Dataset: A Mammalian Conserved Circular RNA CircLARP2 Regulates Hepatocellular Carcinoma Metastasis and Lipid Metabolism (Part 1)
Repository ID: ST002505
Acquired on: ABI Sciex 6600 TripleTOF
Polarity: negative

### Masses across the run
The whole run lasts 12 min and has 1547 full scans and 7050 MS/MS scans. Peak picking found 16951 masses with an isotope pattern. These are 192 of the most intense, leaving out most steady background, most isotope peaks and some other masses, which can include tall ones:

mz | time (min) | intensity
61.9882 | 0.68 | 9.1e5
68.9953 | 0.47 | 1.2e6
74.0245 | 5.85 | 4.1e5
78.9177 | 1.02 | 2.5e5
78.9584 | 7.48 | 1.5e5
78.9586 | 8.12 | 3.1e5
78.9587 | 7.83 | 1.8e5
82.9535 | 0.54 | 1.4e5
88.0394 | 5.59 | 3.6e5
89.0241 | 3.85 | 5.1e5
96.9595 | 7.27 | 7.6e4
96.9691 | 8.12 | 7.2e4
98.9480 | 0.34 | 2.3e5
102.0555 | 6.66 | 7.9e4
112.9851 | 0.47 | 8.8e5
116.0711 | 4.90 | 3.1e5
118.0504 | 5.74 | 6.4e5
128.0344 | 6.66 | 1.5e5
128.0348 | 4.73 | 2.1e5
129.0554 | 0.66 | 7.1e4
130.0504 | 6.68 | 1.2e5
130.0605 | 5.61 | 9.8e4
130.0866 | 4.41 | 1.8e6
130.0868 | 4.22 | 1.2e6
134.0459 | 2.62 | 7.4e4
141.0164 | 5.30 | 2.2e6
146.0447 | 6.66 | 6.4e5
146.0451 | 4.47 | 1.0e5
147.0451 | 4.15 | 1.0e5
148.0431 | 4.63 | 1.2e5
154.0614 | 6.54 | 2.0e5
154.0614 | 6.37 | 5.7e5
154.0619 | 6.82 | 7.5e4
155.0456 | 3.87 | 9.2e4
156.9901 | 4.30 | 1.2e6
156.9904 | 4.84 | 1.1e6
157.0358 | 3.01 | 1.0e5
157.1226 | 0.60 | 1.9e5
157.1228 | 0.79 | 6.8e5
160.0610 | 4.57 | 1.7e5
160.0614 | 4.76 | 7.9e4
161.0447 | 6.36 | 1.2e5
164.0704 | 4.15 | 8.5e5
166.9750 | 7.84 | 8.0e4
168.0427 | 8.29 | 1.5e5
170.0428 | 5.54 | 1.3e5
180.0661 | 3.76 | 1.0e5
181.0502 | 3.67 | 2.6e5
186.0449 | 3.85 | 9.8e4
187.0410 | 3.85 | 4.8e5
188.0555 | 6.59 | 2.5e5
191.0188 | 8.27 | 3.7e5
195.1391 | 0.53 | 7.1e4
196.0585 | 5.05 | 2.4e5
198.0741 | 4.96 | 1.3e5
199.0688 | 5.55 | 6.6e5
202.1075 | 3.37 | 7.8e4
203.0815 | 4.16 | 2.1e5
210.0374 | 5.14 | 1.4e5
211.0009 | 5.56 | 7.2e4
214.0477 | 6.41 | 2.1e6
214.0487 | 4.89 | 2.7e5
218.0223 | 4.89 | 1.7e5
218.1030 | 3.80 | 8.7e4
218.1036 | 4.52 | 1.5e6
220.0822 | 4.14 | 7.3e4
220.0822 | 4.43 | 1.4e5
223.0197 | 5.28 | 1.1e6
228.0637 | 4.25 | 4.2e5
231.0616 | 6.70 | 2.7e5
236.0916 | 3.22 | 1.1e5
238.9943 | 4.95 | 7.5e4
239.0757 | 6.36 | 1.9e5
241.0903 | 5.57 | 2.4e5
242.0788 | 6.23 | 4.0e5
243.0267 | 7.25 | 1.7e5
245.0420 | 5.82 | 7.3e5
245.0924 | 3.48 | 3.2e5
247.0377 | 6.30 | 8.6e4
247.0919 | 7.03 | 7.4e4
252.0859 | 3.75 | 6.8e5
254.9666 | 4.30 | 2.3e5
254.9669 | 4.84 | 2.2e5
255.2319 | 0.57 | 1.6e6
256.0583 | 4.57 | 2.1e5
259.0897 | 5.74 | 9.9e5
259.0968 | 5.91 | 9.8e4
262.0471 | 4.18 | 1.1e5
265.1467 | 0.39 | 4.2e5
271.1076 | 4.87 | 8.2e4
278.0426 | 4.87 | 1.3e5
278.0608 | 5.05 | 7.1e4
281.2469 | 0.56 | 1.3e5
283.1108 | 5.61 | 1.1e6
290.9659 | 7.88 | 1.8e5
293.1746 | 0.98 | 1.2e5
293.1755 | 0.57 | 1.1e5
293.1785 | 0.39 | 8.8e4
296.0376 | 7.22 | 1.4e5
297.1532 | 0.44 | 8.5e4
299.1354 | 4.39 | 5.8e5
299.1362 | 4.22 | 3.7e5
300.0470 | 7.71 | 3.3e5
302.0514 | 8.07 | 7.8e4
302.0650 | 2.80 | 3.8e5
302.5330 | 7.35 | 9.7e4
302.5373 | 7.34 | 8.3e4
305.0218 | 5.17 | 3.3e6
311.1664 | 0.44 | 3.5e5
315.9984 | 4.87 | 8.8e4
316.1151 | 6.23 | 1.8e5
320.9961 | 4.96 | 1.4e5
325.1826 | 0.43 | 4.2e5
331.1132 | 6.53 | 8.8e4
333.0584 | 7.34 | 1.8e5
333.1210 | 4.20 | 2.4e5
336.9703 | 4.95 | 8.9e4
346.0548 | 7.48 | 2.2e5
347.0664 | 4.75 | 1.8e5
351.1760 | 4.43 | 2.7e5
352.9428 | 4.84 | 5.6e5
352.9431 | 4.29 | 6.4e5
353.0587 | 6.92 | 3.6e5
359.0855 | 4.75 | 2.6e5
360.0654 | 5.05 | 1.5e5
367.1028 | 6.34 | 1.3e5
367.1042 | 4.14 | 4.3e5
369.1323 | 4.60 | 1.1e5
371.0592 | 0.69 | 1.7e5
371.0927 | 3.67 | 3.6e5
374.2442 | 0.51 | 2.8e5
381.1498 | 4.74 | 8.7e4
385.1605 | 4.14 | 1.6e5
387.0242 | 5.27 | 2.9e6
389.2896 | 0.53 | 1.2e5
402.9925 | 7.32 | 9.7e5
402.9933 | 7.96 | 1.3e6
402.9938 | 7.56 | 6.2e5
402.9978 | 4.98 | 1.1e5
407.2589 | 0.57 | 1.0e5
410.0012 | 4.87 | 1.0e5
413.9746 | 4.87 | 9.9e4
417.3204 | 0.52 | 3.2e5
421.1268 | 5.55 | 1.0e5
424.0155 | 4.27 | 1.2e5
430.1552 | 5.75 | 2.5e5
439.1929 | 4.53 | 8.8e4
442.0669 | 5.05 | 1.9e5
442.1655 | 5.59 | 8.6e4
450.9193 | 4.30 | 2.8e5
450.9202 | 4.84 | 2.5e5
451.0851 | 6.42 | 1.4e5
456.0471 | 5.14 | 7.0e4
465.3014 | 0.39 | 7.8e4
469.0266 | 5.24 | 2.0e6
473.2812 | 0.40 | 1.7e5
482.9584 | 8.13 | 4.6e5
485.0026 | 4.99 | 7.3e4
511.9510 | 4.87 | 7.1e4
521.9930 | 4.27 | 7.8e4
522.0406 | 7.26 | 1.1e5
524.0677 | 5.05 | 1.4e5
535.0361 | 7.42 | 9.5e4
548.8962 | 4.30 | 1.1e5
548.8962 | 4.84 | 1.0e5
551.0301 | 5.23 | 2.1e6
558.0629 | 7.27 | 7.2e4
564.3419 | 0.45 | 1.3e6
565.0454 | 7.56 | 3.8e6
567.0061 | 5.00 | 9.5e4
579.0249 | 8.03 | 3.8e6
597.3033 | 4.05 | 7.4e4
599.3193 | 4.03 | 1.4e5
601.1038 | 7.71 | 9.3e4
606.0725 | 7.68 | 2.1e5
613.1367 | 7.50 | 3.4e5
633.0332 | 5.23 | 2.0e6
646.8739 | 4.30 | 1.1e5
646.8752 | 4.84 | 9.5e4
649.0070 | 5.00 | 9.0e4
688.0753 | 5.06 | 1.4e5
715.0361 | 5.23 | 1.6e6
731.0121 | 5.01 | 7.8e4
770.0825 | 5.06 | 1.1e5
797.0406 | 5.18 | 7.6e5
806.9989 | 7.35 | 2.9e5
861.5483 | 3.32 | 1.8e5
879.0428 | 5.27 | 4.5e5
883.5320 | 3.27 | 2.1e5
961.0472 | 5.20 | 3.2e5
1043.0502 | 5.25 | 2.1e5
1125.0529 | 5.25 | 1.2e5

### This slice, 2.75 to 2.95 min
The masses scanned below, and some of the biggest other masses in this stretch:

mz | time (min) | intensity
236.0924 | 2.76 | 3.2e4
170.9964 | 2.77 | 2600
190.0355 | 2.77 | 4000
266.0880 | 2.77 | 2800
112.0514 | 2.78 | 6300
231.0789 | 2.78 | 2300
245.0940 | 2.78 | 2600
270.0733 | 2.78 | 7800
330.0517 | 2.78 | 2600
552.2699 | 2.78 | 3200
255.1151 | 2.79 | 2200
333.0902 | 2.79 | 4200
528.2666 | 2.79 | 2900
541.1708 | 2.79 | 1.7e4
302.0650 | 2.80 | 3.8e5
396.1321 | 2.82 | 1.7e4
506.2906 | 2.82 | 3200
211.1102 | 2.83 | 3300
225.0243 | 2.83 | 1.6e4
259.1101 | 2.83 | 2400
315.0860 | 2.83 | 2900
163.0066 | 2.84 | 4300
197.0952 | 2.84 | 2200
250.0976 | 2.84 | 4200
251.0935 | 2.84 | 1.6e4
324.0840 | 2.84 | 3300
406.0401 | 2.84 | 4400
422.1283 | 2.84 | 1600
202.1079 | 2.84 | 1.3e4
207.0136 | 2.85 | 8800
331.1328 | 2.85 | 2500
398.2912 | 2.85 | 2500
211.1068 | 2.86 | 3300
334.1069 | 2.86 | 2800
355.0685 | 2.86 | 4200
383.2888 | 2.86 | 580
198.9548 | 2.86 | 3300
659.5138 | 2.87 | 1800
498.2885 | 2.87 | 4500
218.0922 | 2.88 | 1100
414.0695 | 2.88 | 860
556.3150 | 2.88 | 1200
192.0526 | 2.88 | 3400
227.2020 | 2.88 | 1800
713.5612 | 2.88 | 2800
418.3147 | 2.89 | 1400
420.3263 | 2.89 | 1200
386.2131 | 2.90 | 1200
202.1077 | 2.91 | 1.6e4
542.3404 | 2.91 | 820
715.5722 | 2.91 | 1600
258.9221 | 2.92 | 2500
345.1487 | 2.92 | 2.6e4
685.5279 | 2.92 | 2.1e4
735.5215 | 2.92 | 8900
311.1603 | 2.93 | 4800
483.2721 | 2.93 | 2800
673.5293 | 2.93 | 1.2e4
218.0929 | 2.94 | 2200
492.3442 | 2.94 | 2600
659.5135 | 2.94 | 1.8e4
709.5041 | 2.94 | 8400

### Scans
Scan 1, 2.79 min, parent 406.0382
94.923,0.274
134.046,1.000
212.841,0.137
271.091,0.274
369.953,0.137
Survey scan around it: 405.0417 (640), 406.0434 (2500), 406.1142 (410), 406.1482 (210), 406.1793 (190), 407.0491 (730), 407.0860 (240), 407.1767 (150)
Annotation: Ranked ion formulas (unconfirmed): C13H16N3O8S2- 0.27. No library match.

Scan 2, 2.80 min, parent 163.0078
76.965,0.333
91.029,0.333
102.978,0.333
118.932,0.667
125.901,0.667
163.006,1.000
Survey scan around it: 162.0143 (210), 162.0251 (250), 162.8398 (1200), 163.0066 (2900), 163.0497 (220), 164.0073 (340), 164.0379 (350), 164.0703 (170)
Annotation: Reads as inorganic or metal-containing ion.

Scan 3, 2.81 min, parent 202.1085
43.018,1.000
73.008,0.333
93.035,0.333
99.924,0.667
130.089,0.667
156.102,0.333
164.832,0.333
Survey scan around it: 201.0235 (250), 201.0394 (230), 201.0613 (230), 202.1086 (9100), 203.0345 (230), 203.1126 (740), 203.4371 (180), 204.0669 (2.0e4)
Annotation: Ion formula probably C9H16NO4-.
Fragment ions:
- 43.018 C2H3O-
- 93.035 C6H5O-
- 156.102 C8H14NO2- (CH2O2 lost)

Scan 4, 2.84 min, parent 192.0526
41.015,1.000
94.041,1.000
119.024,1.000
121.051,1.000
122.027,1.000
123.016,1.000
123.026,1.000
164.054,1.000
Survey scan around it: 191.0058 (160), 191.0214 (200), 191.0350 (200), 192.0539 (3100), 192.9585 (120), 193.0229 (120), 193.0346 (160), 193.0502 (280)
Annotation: Likely formula C7H7N5O2 ([M-H]-, ion C7H6N5O2-).
Chance of each structure for C7H7N5O2 [M-H]-:
- 6-(hydroxymethyl)-2-imino-1H-pteridin-4-ol, N=c1nc(O)c2nc(CO)cnc2[nH]1 (44%)
- 2-amino-7-methyl-6-oxo-1H-purine-8-carbaldehyde, Cn1c(C=O)nc2nc(N)[nH]c(=O)c21 (3%)
- not listed (53%)
Fragment ions:
- 94.041 C4H4N3- (C3H2N2O2 lost)
- 121.051 C5H5N4- (C2HNO2 lost)

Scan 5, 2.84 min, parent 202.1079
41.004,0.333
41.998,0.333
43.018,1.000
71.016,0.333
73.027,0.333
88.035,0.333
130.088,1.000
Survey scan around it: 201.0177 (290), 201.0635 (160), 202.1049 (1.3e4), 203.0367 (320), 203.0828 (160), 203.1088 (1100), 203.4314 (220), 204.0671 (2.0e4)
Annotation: Composition C9H16NO4-; not identified further. Likely class: Carboxylic acids and derivatives. This scan alone may not settle the call.
Fragment ions:
- 41.004 C2HO-
- 41.998 CNO-
- 43.018 C2H3O-
- 130.088 C6H12NO2- (C3H4O2 lost)

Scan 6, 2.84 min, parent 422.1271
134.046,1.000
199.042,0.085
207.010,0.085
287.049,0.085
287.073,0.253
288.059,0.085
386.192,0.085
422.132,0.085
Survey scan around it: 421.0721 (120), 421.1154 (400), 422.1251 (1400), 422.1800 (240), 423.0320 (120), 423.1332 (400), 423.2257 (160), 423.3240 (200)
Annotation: Ranked ion formulas (unconfirmed): C20H24NO7S- 0.36. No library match.

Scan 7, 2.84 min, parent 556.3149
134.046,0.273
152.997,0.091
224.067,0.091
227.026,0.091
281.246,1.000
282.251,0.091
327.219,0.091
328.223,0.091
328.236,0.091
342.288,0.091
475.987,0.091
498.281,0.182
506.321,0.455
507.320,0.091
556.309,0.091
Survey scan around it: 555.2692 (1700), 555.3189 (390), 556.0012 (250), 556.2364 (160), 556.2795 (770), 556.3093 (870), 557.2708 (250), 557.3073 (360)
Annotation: A weak lead: LPC 18:1, C26H52NO7P, [M+Cl]-. This scan alone may not settle the call.
Fragment ions:
- 134.046 C4H8NO4-
- 281.246 C18H33O2-
- 328.223 C14H35NO5P-

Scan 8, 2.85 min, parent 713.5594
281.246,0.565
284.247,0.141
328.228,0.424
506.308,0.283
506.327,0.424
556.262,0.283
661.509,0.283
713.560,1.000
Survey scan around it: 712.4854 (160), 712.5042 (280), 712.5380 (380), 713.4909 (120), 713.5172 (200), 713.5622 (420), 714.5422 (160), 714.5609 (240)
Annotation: Ion formula probably C40H78N2O6P-. Another ion of the same compound would help confirm this. The spectrum may be mixed.
Fragment ions:
- 281.246 C18H33O2-
- 661.509 C39H70N2O4P-
- 713.560 precursor

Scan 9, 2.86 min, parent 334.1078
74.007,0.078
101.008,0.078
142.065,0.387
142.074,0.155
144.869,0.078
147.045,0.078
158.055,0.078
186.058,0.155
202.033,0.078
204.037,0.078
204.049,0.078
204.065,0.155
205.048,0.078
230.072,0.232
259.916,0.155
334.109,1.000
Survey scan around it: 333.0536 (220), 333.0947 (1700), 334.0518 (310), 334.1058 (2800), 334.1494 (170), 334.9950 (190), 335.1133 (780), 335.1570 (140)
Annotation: Ion formula probably C20H16NO4-. This scan alone may not settle the call.

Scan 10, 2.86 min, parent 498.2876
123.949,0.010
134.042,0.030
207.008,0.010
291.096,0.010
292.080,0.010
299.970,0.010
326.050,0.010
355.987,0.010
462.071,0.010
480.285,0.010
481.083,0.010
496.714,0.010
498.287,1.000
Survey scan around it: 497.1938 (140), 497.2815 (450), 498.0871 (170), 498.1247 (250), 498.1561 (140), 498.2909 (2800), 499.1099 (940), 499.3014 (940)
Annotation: Ion formula probably C26H44NO6S-. This scan alone may not settle the call.

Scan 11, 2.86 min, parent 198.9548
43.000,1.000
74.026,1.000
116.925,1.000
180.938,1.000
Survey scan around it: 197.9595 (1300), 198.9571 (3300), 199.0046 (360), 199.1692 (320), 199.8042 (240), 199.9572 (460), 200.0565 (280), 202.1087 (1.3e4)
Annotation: Reads as inorganic or metal-containing ion. This scan alone may not settle the call.

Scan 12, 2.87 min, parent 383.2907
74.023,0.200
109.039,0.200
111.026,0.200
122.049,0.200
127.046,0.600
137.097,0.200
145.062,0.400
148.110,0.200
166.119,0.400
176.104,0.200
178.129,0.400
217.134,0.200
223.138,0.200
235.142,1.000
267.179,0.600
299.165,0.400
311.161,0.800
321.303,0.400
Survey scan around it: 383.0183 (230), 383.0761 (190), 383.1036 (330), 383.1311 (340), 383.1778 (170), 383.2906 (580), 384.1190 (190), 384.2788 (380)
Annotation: Ion formula probably C21H39N2O4-. Some main peaks are unassigned, so the spectrum may be mixed. The spectrum may be mixed.

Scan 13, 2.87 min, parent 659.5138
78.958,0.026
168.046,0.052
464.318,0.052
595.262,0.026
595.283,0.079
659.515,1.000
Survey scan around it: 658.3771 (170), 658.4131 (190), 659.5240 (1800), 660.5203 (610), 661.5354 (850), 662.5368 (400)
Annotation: Ion formula probably C36H72N2O6P-.
Fragment ions:
- 78.958 O3P-
- 168.046 C11H6NO-
- 464.318 C23H47NO6P-
- 659.515 precursor

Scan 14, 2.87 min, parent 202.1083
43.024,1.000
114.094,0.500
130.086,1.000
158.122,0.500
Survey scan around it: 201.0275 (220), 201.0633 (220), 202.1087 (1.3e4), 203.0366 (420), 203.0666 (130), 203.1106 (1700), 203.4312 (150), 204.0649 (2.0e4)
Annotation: Composition C9H16NO4-; not identified further. Likely class: Carboxylic acids and derivatives.
Fragment ions:
- 114.094 C6H12NO- (C3H4O3 lost)
- 130.086 C6H12NO2- (C3H4O2 lost)

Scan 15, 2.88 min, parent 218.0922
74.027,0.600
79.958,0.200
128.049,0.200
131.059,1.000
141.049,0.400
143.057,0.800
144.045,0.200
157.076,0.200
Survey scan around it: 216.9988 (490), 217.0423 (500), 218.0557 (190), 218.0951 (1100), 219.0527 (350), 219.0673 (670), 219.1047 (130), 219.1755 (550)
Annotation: Ion formula probably C11H12N3O2-. Some main peaks are unassigned, so the spectrum may be mixed.

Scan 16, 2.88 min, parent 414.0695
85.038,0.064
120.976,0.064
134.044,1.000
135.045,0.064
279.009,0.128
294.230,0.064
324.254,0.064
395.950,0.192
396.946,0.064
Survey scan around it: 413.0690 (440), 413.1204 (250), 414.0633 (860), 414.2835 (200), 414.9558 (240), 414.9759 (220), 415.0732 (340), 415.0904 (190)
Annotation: No formula scored well. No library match.

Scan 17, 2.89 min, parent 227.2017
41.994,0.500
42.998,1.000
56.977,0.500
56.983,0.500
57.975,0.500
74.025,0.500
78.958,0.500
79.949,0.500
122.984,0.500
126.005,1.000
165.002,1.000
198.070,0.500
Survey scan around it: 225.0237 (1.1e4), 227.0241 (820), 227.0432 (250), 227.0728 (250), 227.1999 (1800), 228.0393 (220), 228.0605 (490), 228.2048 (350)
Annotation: Ion formula probably C14H27O2-. This scan alone may not settle the call. Some main peaks are unassigned, so the spectrum may be mixed.

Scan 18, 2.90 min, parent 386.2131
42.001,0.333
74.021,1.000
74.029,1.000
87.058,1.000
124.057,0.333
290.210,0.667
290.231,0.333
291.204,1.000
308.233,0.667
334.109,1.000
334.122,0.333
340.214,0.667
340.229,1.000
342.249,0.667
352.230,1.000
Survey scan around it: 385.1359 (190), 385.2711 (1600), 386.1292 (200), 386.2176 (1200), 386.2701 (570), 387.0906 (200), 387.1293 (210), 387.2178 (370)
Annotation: Ion formula probably C18H32N3O4S-. This scan alone may not settle the call. Some main peaks are unassigned, so the spectrum may be mixed.

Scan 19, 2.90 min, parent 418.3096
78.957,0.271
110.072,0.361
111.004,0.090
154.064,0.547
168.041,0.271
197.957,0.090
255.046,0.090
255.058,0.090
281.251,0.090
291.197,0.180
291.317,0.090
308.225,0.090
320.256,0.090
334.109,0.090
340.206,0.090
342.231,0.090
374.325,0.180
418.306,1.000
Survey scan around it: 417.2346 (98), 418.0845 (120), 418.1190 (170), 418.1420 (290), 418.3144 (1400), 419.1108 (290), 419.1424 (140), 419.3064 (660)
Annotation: Ion formula probably C22H45NO4P-. Another ion of the same compound would help confirm this.

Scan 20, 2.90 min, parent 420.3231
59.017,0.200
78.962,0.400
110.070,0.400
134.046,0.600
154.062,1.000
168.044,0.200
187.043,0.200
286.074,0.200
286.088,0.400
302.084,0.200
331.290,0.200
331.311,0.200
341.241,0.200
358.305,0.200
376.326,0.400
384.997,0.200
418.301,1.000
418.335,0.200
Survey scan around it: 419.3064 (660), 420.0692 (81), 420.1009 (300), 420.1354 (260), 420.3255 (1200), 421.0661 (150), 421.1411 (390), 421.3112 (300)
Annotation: [M-H]- of C24H43N3O3; probably 3-(1H-imidazol-5-yl)-2-(octadecanoylamino)propanoic acid, CCCCCCCCCCCCCCCCCC(=O)NC(Cc1cnc[nH]1)C(=O)O or a near isomer.

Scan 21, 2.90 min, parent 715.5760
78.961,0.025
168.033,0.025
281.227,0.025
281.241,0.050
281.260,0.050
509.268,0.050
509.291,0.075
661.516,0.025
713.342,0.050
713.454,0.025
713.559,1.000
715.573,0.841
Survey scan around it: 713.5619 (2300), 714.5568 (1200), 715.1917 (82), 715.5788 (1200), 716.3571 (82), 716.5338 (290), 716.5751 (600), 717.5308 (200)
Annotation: Ion formula probably C40H80N2O6P-. This scan alone may not settle the call.

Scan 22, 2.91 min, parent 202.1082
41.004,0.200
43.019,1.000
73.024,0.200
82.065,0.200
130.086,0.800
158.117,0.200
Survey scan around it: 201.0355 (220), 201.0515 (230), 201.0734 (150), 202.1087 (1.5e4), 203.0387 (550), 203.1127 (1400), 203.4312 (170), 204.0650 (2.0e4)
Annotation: Composition C9H16NO4-; not identified further. Likely class: Carboxylic acids and derivatives.
Fragment ions:
- 41.004 C2HO-
- 43.019 C2H3O-
- 82.065 C5H8N-
- 130.086 C6H12NO2- (C3H4O2 lost)
- 158.117 C8H16NO2- (CO2 lost)

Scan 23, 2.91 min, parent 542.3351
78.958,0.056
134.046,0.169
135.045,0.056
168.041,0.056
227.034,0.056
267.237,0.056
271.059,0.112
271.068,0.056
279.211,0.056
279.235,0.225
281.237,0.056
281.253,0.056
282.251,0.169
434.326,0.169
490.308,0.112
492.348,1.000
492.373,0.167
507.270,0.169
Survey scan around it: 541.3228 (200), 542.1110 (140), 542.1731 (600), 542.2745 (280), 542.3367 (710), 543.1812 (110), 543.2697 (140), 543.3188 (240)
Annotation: Ranked ion formulas (unconfirmed): C25H54NO7P2- 0.30. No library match. The spectrum may be mixed.

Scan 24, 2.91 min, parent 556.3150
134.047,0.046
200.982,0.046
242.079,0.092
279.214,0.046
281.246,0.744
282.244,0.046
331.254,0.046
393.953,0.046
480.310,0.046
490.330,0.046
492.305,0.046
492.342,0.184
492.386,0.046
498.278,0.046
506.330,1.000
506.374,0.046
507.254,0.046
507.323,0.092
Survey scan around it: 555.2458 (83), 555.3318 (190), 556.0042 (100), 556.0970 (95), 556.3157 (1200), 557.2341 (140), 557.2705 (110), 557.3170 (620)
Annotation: Composition C26H52ClNO7P-; not identified further.

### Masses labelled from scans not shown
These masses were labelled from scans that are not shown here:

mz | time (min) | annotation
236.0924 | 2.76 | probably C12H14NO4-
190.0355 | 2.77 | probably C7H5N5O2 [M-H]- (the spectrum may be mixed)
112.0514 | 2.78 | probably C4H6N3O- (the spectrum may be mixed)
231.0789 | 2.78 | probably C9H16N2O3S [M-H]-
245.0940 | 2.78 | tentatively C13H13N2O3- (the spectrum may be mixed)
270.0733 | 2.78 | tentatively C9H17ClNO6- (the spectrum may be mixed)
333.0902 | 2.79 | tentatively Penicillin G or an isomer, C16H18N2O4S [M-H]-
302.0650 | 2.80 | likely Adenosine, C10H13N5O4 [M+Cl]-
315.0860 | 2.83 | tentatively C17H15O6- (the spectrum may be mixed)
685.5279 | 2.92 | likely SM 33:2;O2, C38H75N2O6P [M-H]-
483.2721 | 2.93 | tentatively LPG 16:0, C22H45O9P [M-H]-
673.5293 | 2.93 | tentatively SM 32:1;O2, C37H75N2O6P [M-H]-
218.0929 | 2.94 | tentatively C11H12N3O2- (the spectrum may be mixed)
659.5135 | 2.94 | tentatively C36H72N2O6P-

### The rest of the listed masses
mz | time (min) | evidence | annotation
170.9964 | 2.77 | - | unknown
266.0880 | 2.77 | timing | probably [M-H]- of the molecule that gives 302.0650 (likely Adenosine)
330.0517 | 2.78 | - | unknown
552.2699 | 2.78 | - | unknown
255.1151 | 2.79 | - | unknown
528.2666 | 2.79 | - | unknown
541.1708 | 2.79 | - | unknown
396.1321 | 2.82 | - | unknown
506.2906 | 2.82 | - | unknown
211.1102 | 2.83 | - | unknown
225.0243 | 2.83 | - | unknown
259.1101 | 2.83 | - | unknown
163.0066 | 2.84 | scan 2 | probably an inorganic or metal-containing ion
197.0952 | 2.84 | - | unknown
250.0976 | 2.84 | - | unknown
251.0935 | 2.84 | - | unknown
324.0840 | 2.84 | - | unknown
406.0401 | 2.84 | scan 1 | unknown
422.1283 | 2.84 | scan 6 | unknown
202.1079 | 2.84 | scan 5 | probably C9H16NO4-
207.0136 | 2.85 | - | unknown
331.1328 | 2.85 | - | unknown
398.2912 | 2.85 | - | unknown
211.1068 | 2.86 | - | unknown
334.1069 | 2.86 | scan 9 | tentatively C20H16NO4-
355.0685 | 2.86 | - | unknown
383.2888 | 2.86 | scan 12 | tentatively C21H39N2O4- (the spectrum may be mixed)
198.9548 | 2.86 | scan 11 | probably an inorganic or metal-containing ion
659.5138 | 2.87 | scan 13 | tentatively C36H72N2O6P-
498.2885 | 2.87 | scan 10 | tentatively C26H44NO6S-
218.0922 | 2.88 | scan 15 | tentatively C11H12N3O2- (the spectrum may be mixed)
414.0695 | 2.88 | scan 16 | unknown
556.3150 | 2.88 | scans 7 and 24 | tentatively LPC 18:1, C26H52NO7P [M+Cl]-
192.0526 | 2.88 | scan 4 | probably C7H7N5O2 [M-H]-
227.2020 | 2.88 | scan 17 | tentatively C14H27O2- (the spectrum may be mixed)
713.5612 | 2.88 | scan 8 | tentatively C40H78N2O6P- (the spectrum may be mixed)
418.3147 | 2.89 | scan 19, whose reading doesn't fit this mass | unknown
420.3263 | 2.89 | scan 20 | likely 3-(1H-imidazol-5-yl)-2-(octadecanoylamino)propanoic acid or an isomer, C24H43N3O3 [M-H]-
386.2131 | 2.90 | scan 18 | tentatively C18H32N3O4S- (the spectrum may be mixed)
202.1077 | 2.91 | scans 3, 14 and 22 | tentatively C9H16NO4-
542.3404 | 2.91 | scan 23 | unknown
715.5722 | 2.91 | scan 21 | tentatively C40H80N2O6P-
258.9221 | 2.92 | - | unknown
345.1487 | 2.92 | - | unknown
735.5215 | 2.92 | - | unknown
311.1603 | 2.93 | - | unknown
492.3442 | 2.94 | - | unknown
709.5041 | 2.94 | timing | probably [M+Cl]- of the molecule that gives 673.5293 (tentatively SM 32:1;O2)

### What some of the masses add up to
- At 2.80 min, 2 masses probably come from one molecule, likely Adenosine (C10H13N5O4): 302.0650 [M+Cl]- and 266.0880 [M-H]-.
- At 2.93 min, 2 masses probably come from one molecule, tentatively SM 32:1;O2 (C37H75N2O6P): 673.5293 [M-H]- and 709.5041 [M+Cl]-.